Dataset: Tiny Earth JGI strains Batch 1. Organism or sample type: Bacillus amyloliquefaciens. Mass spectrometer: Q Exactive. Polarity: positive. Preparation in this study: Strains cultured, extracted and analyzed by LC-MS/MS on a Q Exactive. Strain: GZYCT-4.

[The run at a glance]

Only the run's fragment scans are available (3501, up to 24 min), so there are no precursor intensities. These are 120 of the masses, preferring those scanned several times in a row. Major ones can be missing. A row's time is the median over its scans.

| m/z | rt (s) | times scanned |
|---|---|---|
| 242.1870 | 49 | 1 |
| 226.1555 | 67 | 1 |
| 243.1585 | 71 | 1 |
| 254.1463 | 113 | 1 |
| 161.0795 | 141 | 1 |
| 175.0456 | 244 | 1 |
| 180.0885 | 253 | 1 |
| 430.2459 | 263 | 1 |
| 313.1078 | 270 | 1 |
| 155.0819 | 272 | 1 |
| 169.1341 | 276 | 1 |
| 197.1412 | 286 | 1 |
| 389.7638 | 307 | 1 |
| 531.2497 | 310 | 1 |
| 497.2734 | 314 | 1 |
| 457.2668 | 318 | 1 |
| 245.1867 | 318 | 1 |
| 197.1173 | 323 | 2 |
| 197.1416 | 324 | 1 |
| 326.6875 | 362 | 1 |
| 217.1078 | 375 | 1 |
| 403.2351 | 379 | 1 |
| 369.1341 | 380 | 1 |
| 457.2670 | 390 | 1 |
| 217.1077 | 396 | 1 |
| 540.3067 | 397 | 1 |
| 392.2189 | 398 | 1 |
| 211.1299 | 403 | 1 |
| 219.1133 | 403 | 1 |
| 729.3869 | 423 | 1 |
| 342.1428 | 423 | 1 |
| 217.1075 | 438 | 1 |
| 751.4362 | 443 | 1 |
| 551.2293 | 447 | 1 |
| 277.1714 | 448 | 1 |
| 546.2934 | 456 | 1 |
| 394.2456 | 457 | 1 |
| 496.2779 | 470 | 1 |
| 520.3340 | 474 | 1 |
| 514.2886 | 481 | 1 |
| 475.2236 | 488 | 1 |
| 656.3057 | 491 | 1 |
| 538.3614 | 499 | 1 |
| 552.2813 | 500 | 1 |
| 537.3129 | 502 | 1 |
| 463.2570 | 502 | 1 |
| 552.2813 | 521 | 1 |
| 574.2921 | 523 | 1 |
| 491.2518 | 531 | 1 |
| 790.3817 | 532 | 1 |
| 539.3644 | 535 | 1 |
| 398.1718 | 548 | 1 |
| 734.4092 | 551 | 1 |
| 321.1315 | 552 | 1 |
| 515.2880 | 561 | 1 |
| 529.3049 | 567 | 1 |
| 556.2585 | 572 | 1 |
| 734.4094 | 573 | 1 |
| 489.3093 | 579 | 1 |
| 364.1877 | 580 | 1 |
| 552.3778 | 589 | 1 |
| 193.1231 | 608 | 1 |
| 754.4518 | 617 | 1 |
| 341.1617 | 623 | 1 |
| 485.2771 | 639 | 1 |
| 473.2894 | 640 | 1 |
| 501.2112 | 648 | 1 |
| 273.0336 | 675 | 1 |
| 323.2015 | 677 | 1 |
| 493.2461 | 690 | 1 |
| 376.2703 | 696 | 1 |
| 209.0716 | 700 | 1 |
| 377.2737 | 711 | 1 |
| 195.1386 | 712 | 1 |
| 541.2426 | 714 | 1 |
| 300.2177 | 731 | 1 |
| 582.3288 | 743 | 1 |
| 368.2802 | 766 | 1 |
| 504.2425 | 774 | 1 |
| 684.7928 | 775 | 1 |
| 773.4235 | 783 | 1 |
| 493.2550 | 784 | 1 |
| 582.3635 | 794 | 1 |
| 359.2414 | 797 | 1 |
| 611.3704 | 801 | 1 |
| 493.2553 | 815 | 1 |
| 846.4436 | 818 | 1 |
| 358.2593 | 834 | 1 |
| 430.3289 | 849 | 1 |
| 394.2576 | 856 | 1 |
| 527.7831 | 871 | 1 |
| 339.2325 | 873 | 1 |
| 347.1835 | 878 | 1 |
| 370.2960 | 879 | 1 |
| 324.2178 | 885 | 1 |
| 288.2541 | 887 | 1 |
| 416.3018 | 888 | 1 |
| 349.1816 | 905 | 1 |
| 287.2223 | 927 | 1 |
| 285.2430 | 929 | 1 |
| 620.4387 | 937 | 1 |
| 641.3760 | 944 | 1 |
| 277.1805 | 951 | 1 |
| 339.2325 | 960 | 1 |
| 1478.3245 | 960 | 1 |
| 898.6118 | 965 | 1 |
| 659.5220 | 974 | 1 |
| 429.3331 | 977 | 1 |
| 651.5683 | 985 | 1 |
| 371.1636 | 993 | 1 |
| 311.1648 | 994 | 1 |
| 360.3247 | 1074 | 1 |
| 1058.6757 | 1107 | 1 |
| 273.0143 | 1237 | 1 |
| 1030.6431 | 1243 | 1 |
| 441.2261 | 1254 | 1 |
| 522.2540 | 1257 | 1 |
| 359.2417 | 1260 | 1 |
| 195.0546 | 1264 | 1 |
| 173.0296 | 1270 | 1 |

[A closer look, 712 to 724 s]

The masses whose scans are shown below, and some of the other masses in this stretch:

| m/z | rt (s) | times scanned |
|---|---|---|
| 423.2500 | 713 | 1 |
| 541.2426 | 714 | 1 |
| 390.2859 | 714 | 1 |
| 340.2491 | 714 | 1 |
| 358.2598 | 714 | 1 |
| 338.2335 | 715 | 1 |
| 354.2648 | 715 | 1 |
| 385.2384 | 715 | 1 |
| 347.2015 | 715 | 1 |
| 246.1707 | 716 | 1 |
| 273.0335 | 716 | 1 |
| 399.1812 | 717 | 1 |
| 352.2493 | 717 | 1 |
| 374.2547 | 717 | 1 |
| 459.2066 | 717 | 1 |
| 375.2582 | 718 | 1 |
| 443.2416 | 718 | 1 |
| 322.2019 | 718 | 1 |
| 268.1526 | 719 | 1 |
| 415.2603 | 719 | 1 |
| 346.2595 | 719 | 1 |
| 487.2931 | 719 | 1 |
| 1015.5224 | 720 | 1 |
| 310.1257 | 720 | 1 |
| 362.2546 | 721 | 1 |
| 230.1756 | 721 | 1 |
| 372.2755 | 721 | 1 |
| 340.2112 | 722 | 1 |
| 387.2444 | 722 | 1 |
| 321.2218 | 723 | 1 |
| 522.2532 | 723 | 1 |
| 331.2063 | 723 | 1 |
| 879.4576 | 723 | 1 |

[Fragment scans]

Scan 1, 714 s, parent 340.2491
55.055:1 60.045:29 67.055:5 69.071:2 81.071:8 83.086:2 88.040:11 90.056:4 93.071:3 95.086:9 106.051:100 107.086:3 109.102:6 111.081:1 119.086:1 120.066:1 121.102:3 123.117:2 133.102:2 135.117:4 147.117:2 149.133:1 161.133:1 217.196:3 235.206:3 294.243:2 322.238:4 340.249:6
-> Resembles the [M+H]+ spectrum of FA 15:1 amide of serine (m/z 328.2482); the precursor differs by +C. So [M+H]+ of C19H33NO4. The link is tentative.
Peak assignments:
- 340.249 C19H34NO4+ (precursor)
- 161.133 C12H17+
- 149.133 C11H17+
- 147.117 C11H15+
- 135.117 C10H15+
- 133.102 C10H13+
- 123.117 C9H15+
- 121.102 C9H13+
- 119.086 C9H11+
- 111.081 C7H11O+
- 109.102 C8H13+
- 107.086 C8H11+
- 106.051 C3H8NO3+
- 95.086 C7H11+
- 93.071 C7H9+
- 88.040 C3H6NO2+
- 83.086 C6H11+
- 81.071 C6H9+
- 69.071 C5H9+
- 67.055 C5H7+
- 60.045 C2H6NO+
- 55.055 C4H7+

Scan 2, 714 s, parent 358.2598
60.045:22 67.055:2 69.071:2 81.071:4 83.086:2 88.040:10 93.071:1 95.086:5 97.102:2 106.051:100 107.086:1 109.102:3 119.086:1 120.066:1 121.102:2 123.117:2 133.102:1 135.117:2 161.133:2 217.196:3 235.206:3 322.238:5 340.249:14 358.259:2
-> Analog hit: 3-hydroxylauroyl serine | CCCCCCCCCC(O)CC(=O)NC(CO)C(=O)O | [M+H]+ | delta +54.0470 | +C4H6. Formula C19H35NO5, [M+H]+.
Peak assignments:
- 358.259 C19H36NO5+ (precursor)
- 340.249 C19H34NO4+ loss of H2O
- 322.238 C19H32NO3+ loss of 2 H2O
- 235.206 C16H27O+
- 217.196 C16H25+
- 161.133 C12H17+
- 135.117 C10H15+
- 133.102 C10H13+
- 123.117 C9H15+
- 121.102 C9H13+
- 109.102 C8H13+
- 107.086 C8H11+
- 106.051 C3H8NO3+
- 97.102 C7H13+
- 95.086 C7H11+
- 93.071 C7H9+
- 88.040 C3H6NO2+
- 83.086 C6H11+
- 81.071 C6H9+
- 69.071 C5H9+
- 67.055 C5H7+
- 60.045 C2H6NO+

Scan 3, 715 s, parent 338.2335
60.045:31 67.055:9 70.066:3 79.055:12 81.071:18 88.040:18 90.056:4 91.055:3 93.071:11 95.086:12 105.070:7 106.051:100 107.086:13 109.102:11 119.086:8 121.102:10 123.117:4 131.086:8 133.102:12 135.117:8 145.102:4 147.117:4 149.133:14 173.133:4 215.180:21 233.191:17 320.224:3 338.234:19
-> Likely formula C19H31NO4 ([M+H]+, ion C19H32NO4+).
Peak assignments:
- 338.234 C19H32NO4+ (precursor)
- 233.191 C16H25O+
- 215.180 C16H23+
- 173.133 C13H17+
- 149.133 C11H17+
- 145.102 C11H13+
- 135.117 C10H15+
- 133.102 C10H13+
- 131.086 C10H11+
- 121.102 C9H13+
- 119.086 C9H11+
- 109.102 C8H13+
- 107.086 C8H11+
- 106.051 C3H8NO3+
- 105.070 C8H9+
- 95.086 C7H11+
- 93.071 C7H9+
- 88.040 C3H6NO2+
- 81.071 C6H9+
- 79.055 C6H7+
- 67.055 C5H7+
- 60.045 C2H6NO+

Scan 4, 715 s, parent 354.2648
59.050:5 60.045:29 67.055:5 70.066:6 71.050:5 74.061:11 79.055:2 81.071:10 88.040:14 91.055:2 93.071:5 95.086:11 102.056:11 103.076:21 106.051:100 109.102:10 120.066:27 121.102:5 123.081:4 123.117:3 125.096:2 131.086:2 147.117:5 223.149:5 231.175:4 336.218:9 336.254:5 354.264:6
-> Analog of FA 14:1 amide of threonine; mass difference +26.0157, +C2H2. Ion C20H36NO4+, neutral C20H35NO4. The link is tentative.
Peak assignments:
- 354.264 C20H36NO4+ (precursor)
- 336.254 C20H34NO3+ loss of H2O
- 147.117 C11H15+
- 123.117 C9H15+
- 123.081 C8H11O+
- 121.102 C9H13+
- 120.066 C4H10NO3+
- 109.102 C8H13+
- 106.051 C3H8NO3+
- 102.056 C4H8NO2+
- 95.086 C7H11+
- 93.071 C7H9+
- 88.040 C3H6NO2+
- 81.071 C6H9+
- 79.055 C6H7+
- 74.061 C3H8NO+
- 71.050 C4H7O+
- 67.055 C5H7+
- 60.045 C2H6NO+

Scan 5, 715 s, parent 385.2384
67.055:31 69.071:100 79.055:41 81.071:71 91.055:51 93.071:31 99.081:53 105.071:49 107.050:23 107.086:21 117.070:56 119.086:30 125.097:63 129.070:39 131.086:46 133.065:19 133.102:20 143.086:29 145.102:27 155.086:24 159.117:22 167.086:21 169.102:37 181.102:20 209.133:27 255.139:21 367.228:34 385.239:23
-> The ion is C24H33O4+.
Peak assignments:
- 385.239 C24H33O4+ (precursor)
- 367.228 C24H31O3+ loss of H2O
- 255.139 C17H19O2+
- 209.133 C16H17+
- 181.102 C14H13+
- 169.102 C13H13+
- 167.086 C13H11+
- 159.117 C12H15+
- 155.086 C12H11+
- 145.102 C11H13+
- 143.086 C11H11+
- 133.102 C10H13+
- 133.065 C9H9O+
- 131.086 C10H11+
- 129.070 C10H9+
- 125.097 C8H13O+
- 119.086 C9H11+
- 117.070 C9H9+
- 107.086 C8H11+
- 107.050 C7H7O+
- 105.071 C8H9+
- 99.081 C6H11O+
- 93.071 C7H9+
- 91.055 C7H7+
- 81.071 C6H9+
- 79.055 C6H7+
- 69.071 C5H9+
- 67.055 C5H7+

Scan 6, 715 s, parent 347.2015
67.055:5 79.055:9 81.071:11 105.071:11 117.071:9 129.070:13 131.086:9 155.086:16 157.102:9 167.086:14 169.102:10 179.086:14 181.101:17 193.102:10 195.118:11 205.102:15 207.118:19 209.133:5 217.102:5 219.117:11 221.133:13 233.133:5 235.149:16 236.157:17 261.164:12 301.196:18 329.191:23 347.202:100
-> The ion is C24H27O2+.
Peak assignments:
- 347.202 C24H27O2+ (precursor)
- 329.191 C24H25O+ loss of H2O
- 301.196 C23H25+ loss of CH2O2
- 261.164 C20H21+ loss of C4H6O2
- 236.157 C18H20+•
- 235.149 C18H19+
- 233.133 C18H17+
- 221.133 C17H17+
- 219.117 C17H15+
- 217.102 C17H13+
- 209.133 C16H17+
- 207.118 C16H15+
- 205.102 C16H13+
- 195.118 C15H15+
- 193.102 C15H13+
- 181.101 C14H13+
- 179.086 C14H11+
- 169.102 C13H13+
- 167.086 C13H11+
- 157.102 C12H13+
- 155.086 C12H11+
- 131.086 C10H11+
- 129.070 C10H9+
- 117.071 C9H9+
- 105.071 C8H9+
- 81.071 C6H9+
- 79.055 C6H7+
- 67.055 C5H7+

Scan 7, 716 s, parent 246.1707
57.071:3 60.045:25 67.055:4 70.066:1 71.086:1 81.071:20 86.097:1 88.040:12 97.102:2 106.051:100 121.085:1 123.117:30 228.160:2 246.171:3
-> The ion is C12H24NO4+. Class: Carboxylic acids and derivatives.
Peak assignments:
- 246.171 C12H24NO4+ (precursor)
- 123.117 C9H15+
- 106.051 C3H8NO3+
- 88.040 C3H6NO2+
- 81.071 C6H9+
- 60.045 C2H6NO+

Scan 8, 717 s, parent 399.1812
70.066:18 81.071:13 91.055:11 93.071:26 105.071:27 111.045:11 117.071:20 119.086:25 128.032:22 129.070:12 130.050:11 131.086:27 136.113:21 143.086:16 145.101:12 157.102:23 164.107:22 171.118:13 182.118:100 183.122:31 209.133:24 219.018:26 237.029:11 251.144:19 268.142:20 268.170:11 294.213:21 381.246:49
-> Fragments with one fitting formula: 171.118 C13H15+, 164.107 C10H14NO+, 157.102 C12H13+, 145.101 C11H13+, 143.086 C11H11+, 136.113 C9H14N+, 131.086 C10H11+, 130.050 C5H8NO3+, 129.070 C10H9+, 119.086 C9H11+, 117.071 C9H9+, 111.045 C6H7O2+, 105.071 C8H9+, 93.071 C7H9+, 91.055 C7H7+, 81.071 C6H9+.

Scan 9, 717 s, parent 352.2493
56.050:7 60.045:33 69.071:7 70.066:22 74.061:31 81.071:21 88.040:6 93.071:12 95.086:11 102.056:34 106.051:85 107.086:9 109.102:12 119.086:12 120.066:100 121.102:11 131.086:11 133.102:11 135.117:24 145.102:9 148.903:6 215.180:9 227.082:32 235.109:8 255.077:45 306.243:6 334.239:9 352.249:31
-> Likely formula C20H33NO4 ([M+H]+, ion C20H34NO4+).
Peak assignments:
- 352.249 C20H34NO4+ (precursor)
- 334.239 C20H32NO3+ loss of H2O
- 306.243 C19H32NO2+ loss of CH2O2
- 215.180 C16H23+
- 145.102 C11H13+
- 135.117 C10H15+
- 133.102 C10H13+
- 131.086 C10H11+
- 121.102 C9H13+
- 120.066 C4H10NO3+
- 119.086 C9H11+
- 109.102 C8H13+
- 107.086 C8H11+
- 106.051 C3H8NO3+
- 102.056 C4H8NO2+
- 95.086 C7H11+
- 93.071 C7H9+
- 88.040 C3H6NO2+
- 81.071 C6H9+
- 74.061 C3H8NO+
- 70.066 C4H8N+
- 69.071 C5H9+
- 60.045 C2H6NO+
- 56.050 C3H6N+

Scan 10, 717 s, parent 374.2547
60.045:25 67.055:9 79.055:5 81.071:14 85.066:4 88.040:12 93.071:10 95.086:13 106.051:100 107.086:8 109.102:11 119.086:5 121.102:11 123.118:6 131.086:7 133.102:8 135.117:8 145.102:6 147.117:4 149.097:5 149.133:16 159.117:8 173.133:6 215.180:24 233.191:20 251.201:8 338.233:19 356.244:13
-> Likely formula C19H35NO6 ([M+H]+, ion C19H36NO6+).
Peak assignments:
- 356.244 C19H34NO5+ loss of H2O
- 338.233 C19H32NO4+ loss of 2 H2O
- 251.201 C16H27O2+
- 233.191 C16H25O+
- 215.180 C16H23+
- 173.133 C13H17+
- 159.117 C12H15+
- 149.133 C11H17+
- 149.097 C10H13O+
- 147.117 C11H15+
- 145.102 C11H13+
- 135.117 C10H15+
- 133.102 C10H13+
- 131.086 C10H11+
- 123.118 C9H15+
- 121.102 C9H13+
- 119.086 C9H11+
- 109.102 C8H13+
- 107.086 C8H11+
- 106.051 C3H8NO3+
- 95.086 C7H11+
- 93.071 C7H9+
- 88.040 C3H6NO2+
- 81.071 C6H9+
- 79.055 C6H7+
- 67.055 C5H7+
- 60.045 C2H6NO+

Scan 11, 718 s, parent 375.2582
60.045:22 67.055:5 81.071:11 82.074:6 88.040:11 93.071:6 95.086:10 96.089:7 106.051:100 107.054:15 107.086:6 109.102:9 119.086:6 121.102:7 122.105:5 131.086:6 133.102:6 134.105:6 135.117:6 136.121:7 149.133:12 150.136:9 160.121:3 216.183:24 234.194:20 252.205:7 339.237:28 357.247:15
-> Likely formula C19H35NO6 ([M+H]+, ion C19H36NO6+). The selected precursor is its M+1 isotope peak.

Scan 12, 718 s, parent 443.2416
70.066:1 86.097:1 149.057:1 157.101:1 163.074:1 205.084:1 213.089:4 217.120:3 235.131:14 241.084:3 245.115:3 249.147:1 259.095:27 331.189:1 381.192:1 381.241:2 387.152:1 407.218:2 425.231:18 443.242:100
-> Likely formula C24H36O6 ([M+Na]+, ion C24H36NaO6+).
Peak assignments:
- 443.242 C24H36NaO6+ (precursor)
- 425.231 C24H34NaO5+ loss of H2O
- 381.241 C23H34NaO3+ loss of CH2O3
- 259.095 C13H16NaO4+
- 245.115 C13H18NaO3+
- 241.084 C13H14NaO3+
- 235.131 C12H20NaO3+
- 217.120 C12H18NaO2+
- 213.089 C12H14NaO2+

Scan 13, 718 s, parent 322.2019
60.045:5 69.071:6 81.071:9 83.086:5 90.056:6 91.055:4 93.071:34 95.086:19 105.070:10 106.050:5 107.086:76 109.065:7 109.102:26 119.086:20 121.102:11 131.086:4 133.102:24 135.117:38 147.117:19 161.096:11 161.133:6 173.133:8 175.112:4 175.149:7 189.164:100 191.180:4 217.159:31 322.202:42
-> The ion is C18H28NO4+.
Peak assignments:
- 322.202 C18H28NO4+ (precursor)
- 217.159 C15H21O+
- 189.164 C14H21+
- 175.149 C13H19+
- 173.133 C13H17+
- 161.133 C12H17+
- 161.096 C11H13O+
- 147.117 C11H15+
- 135.117 C10H15+
- 133.102 C10H13+
- 131.086 C10H11+
- 121.102 C9H13+
- 119.086 C9H11+
- 109.102 C8H13+
- 109.065 C7H9O+
- 107.086 C8H11+
- 106.050 C3H8NO3+
- 105.070 C8H9+
- 95.086 C7H11+
- 93.071 C7H9+
- 90.056 C3H8NO2+
- 83.086 C6H11+
- 81.071 C6H9+
- 69.071 C5H9+
- 60.045 C2H6NO+

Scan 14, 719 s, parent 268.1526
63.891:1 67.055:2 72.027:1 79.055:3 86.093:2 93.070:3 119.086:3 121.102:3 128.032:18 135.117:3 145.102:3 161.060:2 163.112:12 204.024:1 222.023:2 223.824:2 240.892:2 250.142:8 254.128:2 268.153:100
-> Ion formula probably C12H23NNaO4+.
Peak assignments:
- 268.153 C12H23NNaO4+ (precursor)
- 250.142 C12H21NNaO3+ loss of H2O
- 163.112 C11H15O+
- 145.102 C11H13+
- 135.117 C10H15+
- 128.032 C3H7NNaO3+
- 121.102 C9H13+
- 119.086 C9H11+
- 93.070 C7H9+
- 79.055 C6H7+
- 67.055 C5H7+

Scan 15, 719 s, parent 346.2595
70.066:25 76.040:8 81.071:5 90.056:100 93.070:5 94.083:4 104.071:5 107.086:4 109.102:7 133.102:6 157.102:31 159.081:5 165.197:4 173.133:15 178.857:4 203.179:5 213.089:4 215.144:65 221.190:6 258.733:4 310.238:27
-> Ion formula probably C18H36NO5+.
Peak assignments:
- 310.238 C18H32NO3+ loss of 2 H2O
- 221.190 C15H25O+
- 215.144 C15H19O+
- 203.179 C15H23+
- 173.133 C13H17+
- 159.081 C11H11O+
- 157.102 C12H13+
- 133.102 C10H13+
- 109.102 C8H13+
- 107.086 C8H11+
- 104.071 C4H10NO2+
- 93.070 C7H9+
- 90.056 C3H8NO2+
- 81.071 C6H9+
- 76.040 C2H6NO2+
- 70.066 C4H8N+

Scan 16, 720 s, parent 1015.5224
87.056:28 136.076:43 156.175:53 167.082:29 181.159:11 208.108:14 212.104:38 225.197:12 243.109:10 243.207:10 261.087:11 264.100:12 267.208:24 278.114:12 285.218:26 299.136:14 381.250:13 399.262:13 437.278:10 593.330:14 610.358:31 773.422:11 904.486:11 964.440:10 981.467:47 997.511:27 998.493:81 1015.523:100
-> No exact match. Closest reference: Iturin A-4, CC(C)CCCCCCCCCC1CC(=O)NC(CC(N)=O)C(=O)NC(Cc2ccc(O)cc2)C(=O)NC(CC(N)=O)C(=O)NC(CCC(N)=O)C(=O)N2CCCC2C(=O)NC(CC(N)=O)C(=O)NC(CO)C(=O)N1 ([M+H]+ 1057.5677), shifted by -42.0470 (-C3H6). Likely C46H70N12O14, observed as [M+H]+. Most simply C3H6 fewer (shorter chain), position undetermined. The link is tentative.
Peak assignments:
- 1015.523 C46H71N12O14+ (precursor)
- 285.218 C15H29N2O3+
- 278.114 C13H16N3O4+
- 267.208 C15H27N2O2+
- 261.087 C13H13N2O4+
- 243.207 C13H27N2O2+
- 225.197 C13H25N2O+
- 212.104 C9H14N3O3+
- 208.108 C10H14N3O2+
- 181.159 C12H21O+
- 167.082 C8H11N2O2+
- 156.175 C10H22N+
- 136.076 C8H10NO+
- 87.056 C3H7N2O+

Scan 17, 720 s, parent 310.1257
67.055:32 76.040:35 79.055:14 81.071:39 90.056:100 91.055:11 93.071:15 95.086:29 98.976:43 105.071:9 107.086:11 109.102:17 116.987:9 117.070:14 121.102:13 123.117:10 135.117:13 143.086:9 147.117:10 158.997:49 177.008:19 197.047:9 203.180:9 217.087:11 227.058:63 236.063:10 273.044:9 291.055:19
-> Fragments with one fitting formula: 143.086 C11H11+, 123.117 C9H15+, 121.102 C9H13+, 117.070 C9H9+, 109.102 C8H13+, 107.086 C8H11+, 105.071 C8H9+, 95.086 C7H11+, 93.071 C7H9+, 91.055 C7H7+, 90.056 C3H8NO2+, 79.055 C6H7+.

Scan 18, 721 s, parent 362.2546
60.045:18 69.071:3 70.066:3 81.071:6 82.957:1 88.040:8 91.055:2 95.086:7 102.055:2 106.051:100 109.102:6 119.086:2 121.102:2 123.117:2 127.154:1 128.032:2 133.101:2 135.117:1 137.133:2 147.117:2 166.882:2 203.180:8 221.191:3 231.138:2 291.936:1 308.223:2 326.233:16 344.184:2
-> Likely formula C18H35NO6 ([M+H]+, ion C18H36NO6+).
Peak assignments:
- 326.233 C18H32NO4+ loss of 2 H2O
- 203.180 C15H23+
- 109.102 C8H13+
- 106.051 C3H8NO3+
- 95.086 C7H11+
- 88.040 C3H6NO2+
- 81.071 C6H9+
- 60.045 C2H6NO+

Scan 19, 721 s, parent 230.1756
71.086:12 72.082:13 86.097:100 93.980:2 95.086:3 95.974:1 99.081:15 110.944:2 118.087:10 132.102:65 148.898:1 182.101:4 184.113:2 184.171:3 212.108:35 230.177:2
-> Likely formula C12H23NO3 ([M+H]+, ion C12H24NO3+). Class: Carboxylic acids and derivatives.
Peak assignments:
- 230.177 C12H24NO3+ (precursor)
- 132.102 C6H14NO2+ loss of C6H10O
- 118.087 C5H12NO2+
- 99.081 C6H11O+
- 86.097 C5H12N+
- 72.082 C4H10N+
- 71.086 C5H11+

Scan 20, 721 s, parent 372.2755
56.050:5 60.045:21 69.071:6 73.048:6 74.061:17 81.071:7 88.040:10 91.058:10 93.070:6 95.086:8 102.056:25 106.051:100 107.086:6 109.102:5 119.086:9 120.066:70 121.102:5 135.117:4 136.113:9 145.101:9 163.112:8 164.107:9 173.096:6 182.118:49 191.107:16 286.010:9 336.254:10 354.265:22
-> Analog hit: FA 14:1 amide of threonine | [M+H]+ | delta +44.0262 | +C2H4O. Formula C20H37NO5, [M+H]+. The link is tentative.
Peak assignments:
- 354.265 C20H36NO4+ loss of H2O
- 135.117 C10H15+
- 121.102 C9H13+
- 120.066 C4H10NO3+
- 109.102 C8H13+
- 107.086 C8H11+
- 106.051 C3H8NO3+
- 102.056 C4H8NO2+
- 95.086 C7H11+
- 93.070 C7H9+
- 88.040 C3H6NO2+
- 81.071 C6H9+
- 74.061 C3H8NO+
- 69.071 C5H9+
- 60.045 C2H6NO+
- 56.050 C3H6N+

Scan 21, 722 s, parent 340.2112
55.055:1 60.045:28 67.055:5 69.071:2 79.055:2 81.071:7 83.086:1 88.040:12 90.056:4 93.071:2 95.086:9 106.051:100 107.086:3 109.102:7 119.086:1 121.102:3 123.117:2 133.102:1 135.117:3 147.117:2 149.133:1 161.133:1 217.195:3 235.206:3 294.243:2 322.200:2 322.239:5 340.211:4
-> Ion formula probably C18H30NO5+.
Peak assignments:
- 340.211 C18H30NO5+ (precursor)
- 109.102 C8H13+
- 106.051 C3H8NO3+
- 95.086 C7H11+
- 90.056 C3H8NO2+
- 88.040 C3H6NO2+
- 81.071 C6H9+
- 67.055 C5H7+
- 60.045 C2H6NO+

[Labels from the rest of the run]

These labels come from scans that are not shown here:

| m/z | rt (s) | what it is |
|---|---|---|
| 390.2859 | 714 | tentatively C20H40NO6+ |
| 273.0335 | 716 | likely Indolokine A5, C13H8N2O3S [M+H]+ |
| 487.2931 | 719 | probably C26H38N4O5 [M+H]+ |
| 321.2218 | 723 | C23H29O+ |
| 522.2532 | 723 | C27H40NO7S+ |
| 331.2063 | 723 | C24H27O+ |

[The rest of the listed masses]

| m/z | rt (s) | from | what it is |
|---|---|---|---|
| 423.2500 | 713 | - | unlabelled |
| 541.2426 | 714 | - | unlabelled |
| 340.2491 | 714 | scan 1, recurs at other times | probably C19H33NO4 [M+H]+ (perhaps background, or a peak's tail) |
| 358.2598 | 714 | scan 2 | probably C19H35NO5 [M+H]+ |
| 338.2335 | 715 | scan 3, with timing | probably [M+H-2H2O]+ of the molecule that gives 374.2547 (C19H35NO6) |
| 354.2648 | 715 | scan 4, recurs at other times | C20H36NO4+ (perhaps background, or a peak's tail) |
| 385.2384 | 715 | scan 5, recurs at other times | C24H33O4+ (perhaps background, or a peak's tail) |
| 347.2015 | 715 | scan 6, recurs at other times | C24H27O2+ (perhaps background, or a peak's tail) |
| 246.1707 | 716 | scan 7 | C12H24NO4+ |
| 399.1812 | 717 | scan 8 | unlabelled |
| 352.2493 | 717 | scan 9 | probably C20H33NO4 [M+H]+ |
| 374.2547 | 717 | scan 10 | probably C19H35NO6 [M+H]+ |
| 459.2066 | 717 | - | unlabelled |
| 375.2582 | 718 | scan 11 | perhaps an isotope peak of C19H36NO6+ |
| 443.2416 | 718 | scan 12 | probably C24H36O6 [M+Na]+ |
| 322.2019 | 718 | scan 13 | C18H28NO4+ |
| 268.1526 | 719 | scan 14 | tentatively C12H23NNaO4+ |
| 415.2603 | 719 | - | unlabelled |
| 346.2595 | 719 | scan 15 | tentatively C18H36NO5+ |
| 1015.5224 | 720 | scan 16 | probably C46H70N12O14 [M+H]+ |
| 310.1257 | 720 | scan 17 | unlabelled |
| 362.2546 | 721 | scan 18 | probably C18H35NO6 [M+H]+ |
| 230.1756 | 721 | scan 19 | probably C12H23NO3 [M+H]+ |
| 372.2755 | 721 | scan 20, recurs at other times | probably C20H37NO5 [M+H]+ (perhaps background, or a peak's tail) |
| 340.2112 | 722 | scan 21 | tentatively C18H30NO5+ |
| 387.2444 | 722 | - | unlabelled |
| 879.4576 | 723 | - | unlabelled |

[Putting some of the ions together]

- At 717 s, 2 masses probably come from one molecule, C19H35NO6: 374.2547 [M+H]+ and 338.2335 [M+H-2H2O]+.